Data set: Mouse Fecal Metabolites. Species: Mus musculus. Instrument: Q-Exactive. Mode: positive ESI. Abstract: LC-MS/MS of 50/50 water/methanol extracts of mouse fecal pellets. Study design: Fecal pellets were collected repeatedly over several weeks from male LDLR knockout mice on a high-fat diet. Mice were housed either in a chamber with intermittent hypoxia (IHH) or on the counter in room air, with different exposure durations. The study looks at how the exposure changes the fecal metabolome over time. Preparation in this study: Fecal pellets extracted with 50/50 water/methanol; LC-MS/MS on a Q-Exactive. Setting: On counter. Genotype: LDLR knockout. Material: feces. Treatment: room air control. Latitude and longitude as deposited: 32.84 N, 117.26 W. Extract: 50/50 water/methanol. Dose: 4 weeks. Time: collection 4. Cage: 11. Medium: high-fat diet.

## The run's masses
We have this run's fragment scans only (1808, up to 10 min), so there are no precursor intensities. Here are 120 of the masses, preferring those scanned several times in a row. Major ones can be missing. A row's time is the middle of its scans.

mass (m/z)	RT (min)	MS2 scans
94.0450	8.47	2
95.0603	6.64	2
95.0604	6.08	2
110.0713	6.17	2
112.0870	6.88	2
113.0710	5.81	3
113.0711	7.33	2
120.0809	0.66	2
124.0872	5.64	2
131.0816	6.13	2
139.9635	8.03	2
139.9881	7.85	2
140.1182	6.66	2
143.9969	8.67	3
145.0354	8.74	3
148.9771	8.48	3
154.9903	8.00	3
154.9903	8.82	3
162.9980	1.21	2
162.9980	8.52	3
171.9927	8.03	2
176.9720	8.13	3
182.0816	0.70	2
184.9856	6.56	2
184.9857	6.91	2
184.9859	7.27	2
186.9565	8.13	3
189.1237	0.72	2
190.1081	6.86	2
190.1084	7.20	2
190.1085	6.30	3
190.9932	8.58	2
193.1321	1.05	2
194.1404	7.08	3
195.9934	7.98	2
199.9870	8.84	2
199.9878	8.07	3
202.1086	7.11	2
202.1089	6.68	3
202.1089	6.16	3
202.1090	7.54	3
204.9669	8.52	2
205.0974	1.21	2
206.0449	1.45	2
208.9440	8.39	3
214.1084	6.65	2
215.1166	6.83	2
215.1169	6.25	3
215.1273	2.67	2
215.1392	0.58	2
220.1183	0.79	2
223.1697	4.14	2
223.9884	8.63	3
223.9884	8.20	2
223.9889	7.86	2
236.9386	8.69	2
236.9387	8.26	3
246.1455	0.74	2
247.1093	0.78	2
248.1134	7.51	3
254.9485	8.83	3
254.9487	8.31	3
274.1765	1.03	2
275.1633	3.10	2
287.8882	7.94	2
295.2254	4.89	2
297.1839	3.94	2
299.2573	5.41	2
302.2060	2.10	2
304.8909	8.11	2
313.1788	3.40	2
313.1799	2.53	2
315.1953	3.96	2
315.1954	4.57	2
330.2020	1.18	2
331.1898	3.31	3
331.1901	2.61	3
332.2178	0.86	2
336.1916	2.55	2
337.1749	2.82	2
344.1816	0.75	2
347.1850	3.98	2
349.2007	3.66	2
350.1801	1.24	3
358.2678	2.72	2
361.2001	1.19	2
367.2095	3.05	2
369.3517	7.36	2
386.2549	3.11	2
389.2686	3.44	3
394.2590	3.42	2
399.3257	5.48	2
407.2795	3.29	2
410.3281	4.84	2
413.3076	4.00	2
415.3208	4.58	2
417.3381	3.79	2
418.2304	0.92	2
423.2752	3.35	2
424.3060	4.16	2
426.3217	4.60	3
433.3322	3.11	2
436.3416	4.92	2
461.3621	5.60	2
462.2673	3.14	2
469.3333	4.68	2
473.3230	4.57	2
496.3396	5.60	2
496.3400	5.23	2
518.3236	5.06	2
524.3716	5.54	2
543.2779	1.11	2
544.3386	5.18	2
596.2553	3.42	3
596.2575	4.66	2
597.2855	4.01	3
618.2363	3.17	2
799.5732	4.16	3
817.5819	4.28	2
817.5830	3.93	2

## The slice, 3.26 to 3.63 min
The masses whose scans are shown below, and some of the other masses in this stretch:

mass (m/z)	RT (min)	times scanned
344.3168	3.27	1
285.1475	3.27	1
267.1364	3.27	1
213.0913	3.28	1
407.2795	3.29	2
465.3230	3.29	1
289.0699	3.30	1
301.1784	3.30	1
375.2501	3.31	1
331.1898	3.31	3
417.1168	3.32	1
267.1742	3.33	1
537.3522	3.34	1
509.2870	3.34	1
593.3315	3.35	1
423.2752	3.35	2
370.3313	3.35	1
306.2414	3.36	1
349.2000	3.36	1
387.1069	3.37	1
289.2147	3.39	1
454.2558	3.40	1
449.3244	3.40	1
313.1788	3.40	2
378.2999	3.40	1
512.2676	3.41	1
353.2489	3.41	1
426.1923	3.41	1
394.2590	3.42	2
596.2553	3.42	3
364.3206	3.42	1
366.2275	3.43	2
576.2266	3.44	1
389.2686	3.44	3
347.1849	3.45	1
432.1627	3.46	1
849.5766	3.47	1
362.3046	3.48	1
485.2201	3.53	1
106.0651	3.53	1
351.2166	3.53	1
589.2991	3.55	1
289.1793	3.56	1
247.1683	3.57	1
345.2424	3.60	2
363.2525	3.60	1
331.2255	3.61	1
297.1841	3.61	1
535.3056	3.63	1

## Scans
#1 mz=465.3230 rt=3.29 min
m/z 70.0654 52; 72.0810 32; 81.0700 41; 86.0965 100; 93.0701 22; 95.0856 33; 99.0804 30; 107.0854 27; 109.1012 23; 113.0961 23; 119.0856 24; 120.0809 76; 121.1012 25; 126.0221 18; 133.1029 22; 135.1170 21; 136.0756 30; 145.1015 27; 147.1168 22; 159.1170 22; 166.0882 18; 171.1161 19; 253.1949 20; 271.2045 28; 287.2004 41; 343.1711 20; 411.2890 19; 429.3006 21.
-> Precursor loses 2 H2O to 429.3006. By mass alone: 159.1170 C12H15+, 147.1168 C11H15+, 145.1015 C11H13+, 135.1170 C10H15+, 121.1012 C9H13+, 120.0809 C8H10N+, 119.0856 C9H11+, 109.1012 C8H13+, 107.0854 C8H11+, 95.0856 C7H11+, 93.0701 C7H9+, 86.0965 C5H12N+, 81.0700 C6H9+, 72.0810 C4H10N+, 70.0654 C4H8N+. Commonly read as 120.0809 (phenylalanine immonium), 86.0965 (leucine or isoleucine immonium), 70.0654 (proline immonium), though other structures fit. No confident formula. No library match.

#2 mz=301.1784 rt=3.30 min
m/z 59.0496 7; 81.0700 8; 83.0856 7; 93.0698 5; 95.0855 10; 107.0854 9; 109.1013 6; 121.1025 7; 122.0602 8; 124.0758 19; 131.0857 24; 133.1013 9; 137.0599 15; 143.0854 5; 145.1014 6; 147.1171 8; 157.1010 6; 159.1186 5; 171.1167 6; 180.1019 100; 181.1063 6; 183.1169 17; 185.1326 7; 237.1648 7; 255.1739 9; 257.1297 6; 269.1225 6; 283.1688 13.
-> Ion formula C19H25O3+; adduct and structure open. Some main peaks are unassigned, so the spectrum may be mixed.

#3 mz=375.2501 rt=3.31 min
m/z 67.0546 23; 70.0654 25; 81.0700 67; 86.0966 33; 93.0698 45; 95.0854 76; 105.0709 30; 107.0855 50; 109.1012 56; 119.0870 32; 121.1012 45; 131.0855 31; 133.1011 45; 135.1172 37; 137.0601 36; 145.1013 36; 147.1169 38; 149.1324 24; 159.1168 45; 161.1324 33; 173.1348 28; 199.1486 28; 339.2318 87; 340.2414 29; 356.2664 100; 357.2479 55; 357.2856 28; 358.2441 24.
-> By mass alone: 161.1324 C12H17+, 159.1168 C12H15+, 149.1324 C11H17+, 147.1169 C11H15+, 145.1013 C11H13+, 135.1172 C10H15+, 133.1011 C10H13+, 131.0855 C10H11+, 121.1012 C9H13+, 109.1012 C8H13+, 107.0855 C8H11+, 105.0709 C8H9+, 95.0854 C7H11+, 93.0698 C7H9+, 86.0966 C5H12N+, 81.0700 C6H9+, 70.0654 C4H8N+, 67.0546 C5H7+. Commonly read as 86.0966 (leucine or isoleucine immonium), 70.0654 (proline immonium), though other structures fit. No confident formula. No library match.

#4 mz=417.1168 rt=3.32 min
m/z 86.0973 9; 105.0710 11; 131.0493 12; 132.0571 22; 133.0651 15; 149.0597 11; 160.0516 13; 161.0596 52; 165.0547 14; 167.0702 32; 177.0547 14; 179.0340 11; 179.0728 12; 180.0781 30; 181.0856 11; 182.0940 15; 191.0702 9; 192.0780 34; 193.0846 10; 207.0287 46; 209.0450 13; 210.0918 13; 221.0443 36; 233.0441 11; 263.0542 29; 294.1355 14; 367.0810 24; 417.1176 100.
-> By mass alone: 105.0710 C8H9+, 86.0973 C5H12N+. Commonly read as 86.0973 (leucine or isoleucine immonium), though other structures fit. No confident formula. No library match.

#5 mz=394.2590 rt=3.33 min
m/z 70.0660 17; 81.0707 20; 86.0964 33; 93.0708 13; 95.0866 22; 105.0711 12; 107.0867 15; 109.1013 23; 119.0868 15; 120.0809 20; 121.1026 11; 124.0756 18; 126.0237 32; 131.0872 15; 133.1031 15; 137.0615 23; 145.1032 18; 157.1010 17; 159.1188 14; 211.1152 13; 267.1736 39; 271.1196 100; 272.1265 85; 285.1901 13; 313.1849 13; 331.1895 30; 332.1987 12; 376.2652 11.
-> Best ion formula, uncertain: C22H36NO5+. Some main peaks are unassigned, so the spectrum may be mixed.

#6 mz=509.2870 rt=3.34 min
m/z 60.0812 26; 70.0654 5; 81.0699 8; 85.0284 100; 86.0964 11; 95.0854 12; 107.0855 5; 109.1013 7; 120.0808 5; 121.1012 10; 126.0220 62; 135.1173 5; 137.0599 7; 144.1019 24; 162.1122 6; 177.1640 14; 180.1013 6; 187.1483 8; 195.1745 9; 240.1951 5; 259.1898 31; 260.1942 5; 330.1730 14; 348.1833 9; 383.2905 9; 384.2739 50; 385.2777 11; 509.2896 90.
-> C23H45N2O8S+; most likely C23H44N2O8S as [M+H]+. No structure assigned. Class: Fatty Acyls.
Candidates for C23H44N2O8S [M+H]+, with the chance of each:
- C[N+](C)(C)CC(CC(=O)[O-])OC(=O)CCCCCCCCCCCCC(=O)NCCS(=O)(=O)O (in silico), p=22%
- something else, p=78%
Peak assignments:
- 60.0812 = C3H10N+
- 70.0654 = C4H8N+
- 81.0699 = C6H9+
- 85.0284 = C4H5O2+
- 86.0964 = C5H12N+
- 95.0854 = C7H11+
- 107.0855 = C8H11+
- 109.1013 = C8H13+
- 120.0808 = C8H10N+
- 121.1012 = C9H13+
- 126.0220 = C2H8NO3S+
- 135.1173 = C10H15+
- 137.0599 = C8H9O2+
- 144.1019 = C7H14NO2+
- 162.1122 = C7H16NO3+
- 177.1640 = C13H21+
- 180.1013 = C10H14NO2+
- 187.1483 = C14H19+
- 195.1745 = C13H23O+
- 240.1951 = C14H26NO2+
- 259.1898 = C14H27O4+
- 330.1730 = C16H28NO4S+
- 348.1833 = C16H30NO5S+
- 383.2905 = C21H39N2O4+
- 384.2739 = C21H38NO5+
- 509.2896 = C23H45N2O8S+ (precursor)

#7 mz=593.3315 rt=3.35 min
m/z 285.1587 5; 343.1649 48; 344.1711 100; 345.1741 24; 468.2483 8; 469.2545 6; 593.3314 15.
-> C33H45N4O6+; most likely C33H44N4O6 as [M+H]+. No structure assigned. Class: Tetrapyrroles and derivatives.
Candidates for C33H44N4O6 [M+H]+, with the chance of each:
- CCC1=C(C)C(Cc2[nH]c(C=C3N=C(CC4NC(=O)C(C)C4CC)C(C)=C3CCC(=O)O)c(CCC(=O)O)c2C)NC1=O (in silico), p=16%
- something else, p=84%
Peak assignments:
- 285.1587 = C17H21N2O2+
- 343.1649 = C19H23N2O4+
- 468.2483 = C26H34N3O5+
- 593.3314 = C33H45N4O6+ (precursor)

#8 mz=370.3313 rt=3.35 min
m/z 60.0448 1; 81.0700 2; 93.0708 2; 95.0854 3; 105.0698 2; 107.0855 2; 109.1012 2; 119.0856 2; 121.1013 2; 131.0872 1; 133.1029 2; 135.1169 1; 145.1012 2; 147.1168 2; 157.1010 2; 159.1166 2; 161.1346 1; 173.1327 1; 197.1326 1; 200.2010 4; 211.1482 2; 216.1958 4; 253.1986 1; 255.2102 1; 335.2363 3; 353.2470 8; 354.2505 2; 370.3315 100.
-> Ion formula C22H44NO3+; adduct and structure open. This scan alone may not settle the call.
Peak assignments:
- 60.0448 = C2H6NO+
- 81.0700 = C6H9+
- 93.0708 = C7H9+
- 95.0854 = C7H11+
- 105.0698 = C8H9+
- 107.0855 = C8H11+
- 109.1012 = C8H13+
- 119.0856 = C9H11+
- 121.1013 = C9H13+
- 135.1169 = C10H15+
- 145.1012 = C11H13+
- 147.1168 = C11H15+
- 157.1010 = C12H13+
- 159.1166 = C12H15+
- 173.1327 = C13H17+
- 200.2010 = C12H26NO+
- 216.1958 = C12H26NO2+
- 370.3315 = C22H44NO3+ (precursor)

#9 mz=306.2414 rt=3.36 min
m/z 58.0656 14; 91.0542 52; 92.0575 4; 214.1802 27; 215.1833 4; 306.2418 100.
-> C19H32NO2+; most likely C19H32NO2 as [M]+. No structure assigned. Class: Benzene and substituted derivatives.
Candidates for C19H32NO2 [M]+, with the chance of each:
- C[N+](C)(CCCCCCCCCC(=O)O)Cc1ccccc1 (in silico), p=21%
- something else, p=79%
Peak assignments:
- 58.0656 = C3H8N+
- 91.0542 = C7H7+
- 214.1802 = C12H24NO2+ (loss of C7H8)
- 306.2418 = C19H32NO2+ (precursor)

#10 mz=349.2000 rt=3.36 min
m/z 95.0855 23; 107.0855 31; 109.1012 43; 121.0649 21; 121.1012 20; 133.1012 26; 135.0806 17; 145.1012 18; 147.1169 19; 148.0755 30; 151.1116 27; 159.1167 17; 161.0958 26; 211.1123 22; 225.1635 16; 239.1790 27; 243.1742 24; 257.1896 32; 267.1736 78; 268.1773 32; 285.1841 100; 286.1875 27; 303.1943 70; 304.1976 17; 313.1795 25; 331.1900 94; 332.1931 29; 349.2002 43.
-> Ion formula C20H29O5+; adduct and structure open. Class: Prenol lipids.
Peak assignments:
- 95.0855 = C7H11+
- 107.0855 = C8H11+
- 109.1012 = C8H13+
- 121.0649 = C8H9O+
- 121.1012 = C9H13+
- 133.1012 = C10H13+
- 135.0806 = C9H11O+
- 145.1012 = C11H13+
- 147.1169 = C11H15+
- 151.1116 = C10H15O+
- 159.1167 = C12H15+
- 161.0958 = C11H13O+
- 225.1635 = C17H21+
- 239.1790 = C18H23+
- 243.1742 = C17H23O+
- 257.1896 = C18H25O+ (loss of C2H4O4)
- 267.1736 = C19H23O+
- 285.1841 = C19H25O2+ (loss of CH2O2 + H2O)
- 303.1943 = C19H27O3+ (loss of CH2O2)
- 313.1795 = C20H25O3+ (loss of 2 H2O)
- 331.1900 = C20H27O4+ (loss of H2O)
- 349.2002 = C20H29O5+ (precursor)

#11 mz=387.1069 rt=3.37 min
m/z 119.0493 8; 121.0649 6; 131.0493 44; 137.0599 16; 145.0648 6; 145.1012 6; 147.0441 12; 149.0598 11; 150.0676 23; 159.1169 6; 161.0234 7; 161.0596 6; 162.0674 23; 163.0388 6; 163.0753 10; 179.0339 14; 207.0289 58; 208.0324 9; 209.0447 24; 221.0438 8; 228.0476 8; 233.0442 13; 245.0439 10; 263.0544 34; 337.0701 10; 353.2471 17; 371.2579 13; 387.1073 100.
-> [M+H]+ of C20H18O8; probably Cleomiscosin A, COc1cc(C2Oc3c(OC)cc4ccc(=O)oc4c3OC2CO)ccc1O or a near isomer. Class: Coumarinolignans.
Candidates for C20H18O8 [M+H]+, with the chance of each:
- Cleomiscosin B, COc1cc(C2Oc3c(c(OC)cc4ccc(=O)oc34)OC2CO)ccc1O, p=18%
- Cleomiscosin A, COc1cc(C2Oc3c(OC)cc4ccc(=O)oc4c3OC2CO)ccc1O, p=18%
- something else, p=64%
Peak assignments:
- 119.0493 = C8H7O+
- 121.0649 = C8H9O+
- 131.0493 = C9H7O+
- 137.0599 = C8H9O2+
- 145.0648 = C10H9O+
- 145.1012 = C11H13+
- 147.0441 = C9H7O2+
- 149.0598 = C9H9O2+
- 150.0676 = C9H10O2+•
- 159.1169 = C12H15+
- 161.0234 = C9H5O3+
- 161.0596 = C10H9O2+
- 162.0674 = C10H10O2+•
- 163.0388 = C9H7O3+
- 163.0753 = C10H11O2+
- 179.0339 = C9H7O4+
- 207.0289 = C10H7O5+
- 209.0447 = C10H9O5+
- 221.0438 = C11H9O5+
- 233.0442 = C12H9O5+
- 245.0439 = C13H9O5+
- 263.0544 = C13H11O6+
- 337.0701 = C19H13O6+
- 387.1073 = C20H19O8+ (precursor)

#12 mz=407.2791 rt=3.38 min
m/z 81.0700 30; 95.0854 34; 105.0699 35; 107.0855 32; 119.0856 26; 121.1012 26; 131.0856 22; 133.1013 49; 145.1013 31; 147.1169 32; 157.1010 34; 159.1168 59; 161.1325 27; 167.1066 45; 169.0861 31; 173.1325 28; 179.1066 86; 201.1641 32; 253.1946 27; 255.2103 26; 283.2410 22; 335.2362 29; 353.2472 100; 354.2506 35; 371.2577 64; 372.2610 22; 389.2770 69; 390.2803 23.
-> C24H39O5+; most likely C24H38O5 as [M+H]+. No structure assigned. Class: Steroids and steroid derivatives.
Peak assignments:
- 81.0700 = C6H9+
- 95.0854 = C7H11+
- 105.0699 = C8H9+
- 107.0855 = C8H11+
- 119.0856 = C9H11+
- 121.1012 = C9H13+
- 131.0856 = C10H11+
- 133.1013 = C10H13+
- 145.1013 = C11H13+
- 147.1169 = C11H15+
- 157.1010 = C12H13+
- 159.1168 = C12H15+
- 161.1325 = C12H17+
- 167.1066 = C10H15O2+
- 169.0861 = C9H13O3+
- 173.1325 = C13H17+
- 179.1066 = C11H15O2+
- 201.1641 = C15H21+
- 255.2103 = C19H27+
- 283.2410 = C21H31+
- 335.2362 = C24H31O+
- 353.2472 = C24H33O2+ (loss of 3 H2O)
- 371.2577 = C24H35O3+ (loss of 2 H2O)

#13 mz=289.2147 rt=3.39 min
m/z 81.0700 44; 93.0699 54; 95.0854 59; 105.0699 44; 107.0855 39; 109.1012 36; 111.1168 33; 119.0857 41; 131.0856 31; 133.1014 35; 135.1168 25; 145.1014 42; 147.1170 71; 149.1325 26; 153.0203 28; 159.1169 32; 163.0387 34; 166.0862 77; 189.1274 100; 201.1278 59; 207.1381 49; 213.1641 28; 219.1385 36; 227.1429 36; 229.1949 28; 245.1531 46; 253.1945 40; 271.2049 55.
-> Precursor loses H2O to 271.2049, 2 H2O to 253.1945, C2H4O2 to 229.1949. By mass alone: 159.1169 C12H15+, 149.1325 C11H17+, 147.1170 C11H15+, 145.1014 C11H13+, 135.1168 C10H15+, 133.1014 C10H13+, 131.0856 C10H11+, 119.0857 C9H11+, 111.1168 C8H15+, 109.1012 C8H13+, 107.0855 C8H11+, 105.0699 C8H9+, 95.0854 C7H11+, 93.0699 C7H9+, 81.0700 C6H9+. No confident formula. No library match.

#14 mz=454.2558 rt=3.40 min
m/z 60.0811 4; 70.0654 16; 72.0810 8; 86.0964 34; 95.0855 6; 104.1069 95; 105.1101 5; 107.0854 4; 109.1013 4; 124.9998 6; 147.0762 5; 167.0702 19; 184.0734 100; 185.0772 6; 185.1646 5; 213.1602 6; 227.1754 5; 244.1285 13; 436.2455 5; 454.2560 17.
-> C20H41NO8P+; most likely C20H40NO8P as [M+H]+. No structure assigned. Class: Glycerophospholipids.
Peak assignments:
- 60.0811 = C3H10N+
- 70.0654 = C4H8N+
- 72.0810 = C4H10N+
- 86.0964 = C5H12N+
- 95.0855 = C7H11+
- 104.1069 = C5H14NO+
- 107.0854 = C8H11+
- 109.1013 = C8H13+
- 124.9998 = C2H6O4P+
- 167.0702 = C9H11O3+
- 184.0734 = C5H15NO4P+
- 436.2455 = C20H39NO7P+ (loss of H2O)
- 454.2560 = C20H41NO8P+ (precursor)

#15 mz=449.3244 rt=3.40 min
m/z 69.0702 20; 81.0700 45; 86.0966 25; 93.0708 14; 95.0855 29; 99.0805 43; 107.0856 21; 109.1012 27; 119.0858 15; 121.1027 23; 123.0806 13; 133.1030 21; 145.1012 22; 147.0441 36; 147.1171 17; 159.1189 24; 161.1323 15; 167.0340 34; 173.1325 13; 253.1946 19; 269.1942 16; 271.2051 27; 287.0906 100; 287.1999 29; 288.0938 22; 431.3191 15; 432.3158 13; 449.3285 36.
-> By mass alone: 173.1325 C13H17+, 161.1323 C12H17+, 147.1171 C11H15+, 145.1012 C11H13+, 119.0858 C9H11+, 109.1012 C8H13+, 107.0856 C8H11+, 95.0855 C7H11+, 93.0708 C7H9+, 86.0966 C5H12N+, 81.0700 C6H9+, 69.0702 C5H9+. Commonly read as 86.0966 (leucine or isoleucine immonium), though other structures fit. No confident formula. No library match.

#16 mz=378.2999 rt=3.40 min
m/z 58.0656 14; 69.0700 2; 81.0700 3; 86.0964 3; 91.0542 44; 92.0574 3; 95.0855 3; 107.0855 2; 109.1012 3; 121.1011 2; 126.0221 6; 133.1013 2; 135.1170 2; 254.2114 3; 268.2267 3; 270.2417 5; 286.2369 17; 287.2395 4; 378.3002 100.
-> Ion formula C23H40NO3+; adduct and structure open.
Peak assignments:
- 58.0656 = C3H8N+
- 69.0700 = C5H9+
- 81.0700 = C6H9+
- 86.0964 = C5H12N+
- 91.0542 = C7H7+
- 95.0855 = C7H11+
- 107.0855 = C8H11+
- 109.1012 = C8H13+
- 121.1011 = C9H13+
- 133.1013 = C10H13+
- 135.1170 = C10H15+
- 254.2114 = C15H28NO2+
- 268.2267 = C16H30NO2+
- 270.2417 = C16H32NO2+
- 286.2369 = C16H32NO3+ (loss of C7H8)
- 378.3002 = C23H40NO3+ (precursor)

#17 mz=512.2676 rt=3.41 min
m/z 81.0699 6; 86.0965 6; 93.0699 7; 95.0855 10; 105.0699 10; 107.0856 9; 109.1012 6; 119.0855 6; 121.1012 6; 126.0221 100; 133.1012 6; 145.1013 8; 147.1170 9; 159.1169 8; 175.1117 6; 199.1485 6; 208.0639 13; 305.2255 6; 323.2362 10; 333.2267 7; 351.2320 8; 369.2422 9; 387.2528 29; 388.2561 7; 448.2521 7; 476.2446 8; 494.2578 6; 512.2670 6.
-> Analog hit: taurohyocholic acid | CC(CCC(=O)NCCS(=O)(=O)O)C1CCC2C3C(O)C(O)C4CC(O)CCC4(C)C3CCC12C | [M+H-2H2O]+ | delta +31.9898 | +O2. 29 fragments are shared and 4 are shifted. That gives C26H42NO7S+. Most simply two more oxygens, position undetermined. The formula is firmer than the structure.
Peak assignments:
- 81.0699 = C6H9+
- 93.0699 = C7H9+
- 95.0855 = C7H11+
- 105.0699 = C8H9+
- 107.0856 = C8H11+
- 109.1012 = C8H13+
- 119.0855 = C9H11+
- 121.1012 = C9H13+
- 126.0221 = C2H8NO3S+
- 133.1012 = C10H13+
- 145.1013 = C11H13+
- 147.1170 = C11H15+
- 159.1169 = C12H15+
- 175.1117 = C12H15O+
- 199.1485 = C15H19+
- 208.0639 = C7H14NO4S+
- 351.2320 = C24H31O2+
- 369.2422 = C24H33O3+
- 387.2528 = C24H35O4+
- 494.2578 = C26H40NO6S+ (loss of H2O)
- 512.2670 = C26H42NO7S+ (precursor)

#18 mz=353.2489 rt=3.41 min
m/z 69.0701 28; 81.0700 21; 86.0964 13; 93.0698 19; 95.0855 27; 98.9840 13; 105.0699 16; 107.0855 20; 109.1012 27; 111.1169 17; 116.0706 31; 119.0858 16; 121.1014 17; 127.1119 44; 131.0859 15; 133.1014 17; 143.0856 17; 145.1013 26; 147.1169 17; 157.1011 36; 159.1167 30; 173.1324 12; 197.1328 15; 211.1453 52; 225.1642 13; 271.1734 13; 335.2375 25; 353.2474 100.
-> Precursor loses H2O to 335.2375. By mass alone: 173.1324 C13H17+, 159.1167 C12H15+, 157.1011 C12H13+, 147.1169 C11H15+, 145.1013 C11H13+, 143.0856 C11H11+, 133.1014 C10H13+, 131.0859 C10H11+, 121.1014 C9H13+, 119.0858 C9H11+, 116.0706 C5H10NO2+, 111.1169 C8H15+, 109.1012 C8H13+, 107.0855 C8H11+, 105.0699 C8H9+, 95.0855 C7H11+, 93.0698 C7H9+, 86.0964 C5H12N+, 81.0700 C6H9+, 69.0701 C5H9+. Commonly read as 86.0964 (leucine or isoleucine immonium), though other structures fit. No confident formula. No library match.

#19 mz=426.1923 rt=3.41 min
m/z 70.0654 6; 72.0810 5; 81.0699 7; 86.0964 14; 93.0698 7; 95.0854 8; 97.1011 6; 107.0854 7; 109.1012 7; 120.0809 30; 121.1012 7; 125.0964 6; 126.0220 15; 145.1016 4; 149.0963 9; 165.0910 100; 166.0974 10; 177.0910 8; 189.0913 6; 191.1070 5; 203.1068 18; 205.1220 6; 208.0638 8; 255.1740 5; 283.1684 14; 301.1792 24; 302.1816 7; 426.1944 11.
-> Best ion formula, uncertain: C21H32NO6S+.
Peak assignments:
- 70.0654 = C4H8N+
- 72.0810 = C4H10N+
- 81.0699 = C6H9+
- 86.0964 = C5H12N+
- 93.0698 = C7H9+
- 95.0854 = C7H11+
- 97.1011 = C7H13+
- 107.0854 = C8H11+
- 109.1012 = C8H13+
- 120.0809 = C8H10N+
- 121.1012 = C9H13+
- 125.0964 = C8H13O+
- 126.0220 = C2H8NO3S+
- 145.1016 = C11H13+
- 149.0963 = C10H13O+
- 165.0910 = C10H13O2+
- 177.0910 = C11H13O2+
- 189.0913 = C12H13O2+
- 191.1070 = C12H15O2+
- 203.1068 = C13H15O2+
- 205.1220 = C13H17O2+
- 208.0638 = C7H14NO4S+
- 255.1740 = C18H23O+
- 283.1684 = C19H23O2+
- 301.1792 = C19H25O3+
- 426.1944 = C21H32NO6S+ (precursor)

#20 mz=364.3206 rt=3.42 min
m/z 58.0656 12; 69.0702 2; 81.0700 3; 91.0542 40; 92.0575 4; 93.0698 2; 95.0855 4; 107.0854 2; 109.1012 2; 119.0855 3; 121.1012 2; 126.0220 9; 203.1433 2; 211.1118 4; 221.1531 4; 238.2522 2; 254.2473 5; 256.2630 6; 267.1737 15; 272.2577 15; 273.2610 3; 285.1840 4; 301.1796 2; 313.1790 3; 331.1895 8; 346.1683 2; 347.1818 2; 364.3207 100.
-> Ion formula C23H42NO2+; adduct and structure open.
Candidates for C23H42NO2 [M]+, with the chance of each:
- benzoxonium chloride, CCCCCCCCCCCC[N+](CCO)(CCO)Cc1ccccc1, p=6%
- C[N+](C)(CCCCCCCCCCCCC(O)CO)Cc1ccccc1 (in silico), p=6%
- something else, p=88%
Peak assignments:
- 58.0656 = C3H8N+
- 69.0702 = C5H9+
- 81.0700 = C6H9+
- 91.0542 = C7H7+
- 93.0698 = C7H9+
- 95.0855 = C7H11+
- 107.0854 = C8H11+
- 109.1012 = C8H13+
- 119.0855 = C9H11+
- 121.1012 = C9H13+
- 221.1531 = C14H21O2+
- 238.2522 = C16H32N+
- 254.2473 = C16H32NO+
- 256.2630 = C16H34NO+
- 272.2577 = C16H34NO2+ (loss of C7H8)
- 364.3207 = C23H42NO2+ (precursor)

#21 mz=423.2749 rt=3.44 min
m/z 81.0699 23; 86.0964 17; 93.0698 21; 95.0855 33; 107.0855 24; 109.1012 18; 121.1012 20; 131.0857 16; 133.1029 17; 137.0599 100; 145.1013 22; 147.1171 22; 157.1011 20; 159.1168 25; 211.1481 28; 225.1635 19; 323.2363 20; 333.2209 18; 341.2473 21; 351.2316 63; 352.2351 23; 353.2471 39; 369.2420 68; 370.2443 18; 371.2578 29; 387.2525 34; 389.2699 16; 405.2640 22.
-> Precursor loses H2O to 405.2640, 2 H2O to 387.2525, 3 H2O to 369.2420. By mass alone: 159.1168 C12H15+, 157.1011 C12H13+, 147.1171 C11H15+, 145.1013 C11H13+, 131.0857 C10H11+, 121.1012 C9H13+, 109.1012 C8H13+, 107.0855 C8H11+, 95.0855 C7H11+, 93.0698 C7H9+, 86.0964 C5H12N+, 81.0699 C6H9+. Commonly read as 86.0964 (leucine or isoleucine immonium), though other structures fit. No confident formula. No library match.

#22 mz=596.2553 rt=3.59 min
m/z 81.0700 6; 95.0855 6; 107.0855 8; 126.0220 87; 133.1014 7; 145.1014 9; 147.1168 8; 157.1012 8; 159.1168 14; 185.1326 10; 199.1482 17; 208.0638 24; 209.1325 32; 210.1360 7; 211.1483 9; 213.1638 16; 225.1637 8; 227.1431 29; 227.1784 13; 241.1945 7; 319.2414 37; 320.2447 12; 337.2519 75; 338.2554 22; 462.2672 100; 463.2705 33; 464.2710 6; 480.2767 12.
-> [M+H]+ of C26H45NO10S2; a weak lead is 3-Sulfocholyltaurine, CC(CCC(=O)NCCS(=O)(=O)O)C1CCC2C3C(O)CC4CC(OS(=O)(=O)O)CCC4(C)C3CC(O)C12C or something close to it. Class: Steroids and steroid derivatives.
Candidates for C26H45NO10S2 [M+H]+, with the chance of each:
- 3-Sulfocholyltaurine, CC(CCC(=O)NCCS(=O)(=O)O)C1CCC2C3C(O)CC4CC(OS(=O)(=O)O)CCC4(C)C3CC(O)C12C, p=40%
- CC(CCC(=O)NCCS(=O)(=O)O)C1CCC2C3C(OS(=O)(=O)O)CC4CC(O)CCC4(C)C3CC(O)C12C, p=13%
- CC(CCC(=O)NCCS(=O)(=O)O)C1CCC2C3C(OS(=O)(=O)O)C(O)C4CC(O)CCC4(C)C3CCC12C, p=6%
- something else, p=41%
Peak assignments:
- 81.0700 = C6H9+
- 95.0855 = C7H11+
- 107.0855 = C8H11+
- 126.0220 = C2H8NO3S+
- 133.1014 = C10H13+
- 145.1014 = C11H13+
- 147.1168 = C11H15+
- 157.1012 = C12H13+
- 159.1168 = C12H15+
- 185.1326 = C14H17+
- 199.1482 = C15H19+
- 208.0638 = C7H14NO4S+
- 209.1325 = C16H17+
- 211.1483 = C16H19+
- 213.1638 = C16H21+
- 225.1637 = C17H21+
- 227.1431 = C16H19O+
- 227.1784 = C17H23+
- 241.1945 = C18H25+
- 319.2414 = C24H31+
- 337.2519 = C24H33O+
- 462.2672 = C22H40NO9+

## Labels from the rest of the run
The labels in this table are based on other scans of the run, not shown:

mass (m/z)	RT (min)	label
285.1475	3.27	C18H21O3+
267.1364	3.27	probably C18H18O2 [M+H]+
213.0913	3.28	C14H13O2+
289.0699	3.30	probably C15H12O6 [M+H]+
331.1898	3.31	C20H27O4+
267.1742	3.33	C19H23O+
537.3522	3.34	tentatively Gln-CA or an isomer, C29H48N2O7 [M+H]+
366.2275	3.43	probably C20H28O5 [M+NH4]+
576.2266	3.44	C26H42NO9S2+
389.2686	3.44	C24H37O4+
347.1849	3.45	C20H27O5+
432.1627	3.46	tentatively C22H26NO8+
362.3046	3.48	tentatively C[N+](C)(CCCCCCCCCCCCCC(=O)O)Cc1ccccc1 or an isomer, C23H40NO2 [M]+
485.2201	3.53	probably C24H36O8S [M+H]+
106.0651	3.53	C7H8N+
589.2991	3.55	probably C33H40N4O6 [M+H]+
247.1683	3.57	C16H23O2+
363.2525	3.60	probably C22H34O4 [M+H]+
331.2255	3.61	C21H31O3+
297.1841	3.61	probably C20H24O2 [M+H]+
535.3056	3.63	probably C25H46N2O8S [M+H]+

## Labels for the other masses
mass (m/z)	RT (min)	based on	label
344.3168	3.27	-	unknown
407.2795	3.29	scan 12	probably C24H38O5 [M+H]+
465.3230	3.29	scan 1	unknown
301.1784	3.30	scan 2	probably C19H25O3+ (the spectrum may be mixed)
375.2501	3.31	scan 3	unknown
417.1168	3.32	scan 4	unknown
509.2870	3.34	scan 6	probably C23H44N2O8S [M+H]+
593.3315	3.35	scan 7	probably C33H44N4O6 [M+H]+
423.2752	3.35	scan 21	unknown
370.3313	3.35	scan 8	probably C22H44NO3+
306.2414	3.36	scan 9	probably C19H32NO2 [M]+
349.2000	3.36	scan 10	C20H29O5+
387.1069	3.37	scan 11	likely Cleomiscosin A or an isomer, C20H18O8 [M+H]+
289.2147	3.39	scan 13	unknown
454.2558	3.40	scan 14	probably C20H40NO8P [M+H]+
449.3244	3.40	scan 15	unknown
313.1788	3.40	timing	probably [M+H-2H2O]+ of the molecule that gives 366.2275 (C20H28O5)
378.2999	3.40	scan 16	C23H40NO3+
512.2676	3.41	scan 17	C26H42NO7S+
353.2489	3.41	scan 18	unknown
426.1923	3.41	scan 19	tentatively C21H32NO6S+
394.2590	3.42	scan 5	tentatively C22H36NO5+ (the spectrum may be mixed)
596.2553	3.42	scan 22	tentatively 3-Sulfocholyltaurine or an isomer, C26H45NO10S2 [M+H]+
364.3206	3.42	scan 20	C23H42NO2+
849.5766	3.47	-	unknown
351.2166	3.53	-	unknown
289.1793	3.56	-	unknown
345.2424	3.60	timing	probably [M+H-H2O]+ of the molecule that gives 363.2525 (C22H34O4)

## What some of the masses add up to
- At 3.43 min, 2 masses probably come from one molecule, C20H28O5: 366.2275 [M+NH4]+ and 313.1788 [M+H-2H2O]+.
- At 3.60 min, 2 masses probably come from one molecule, C22H34O4: 363.2525 [M+H]+ and 345.2424 [M+H-H2O]+.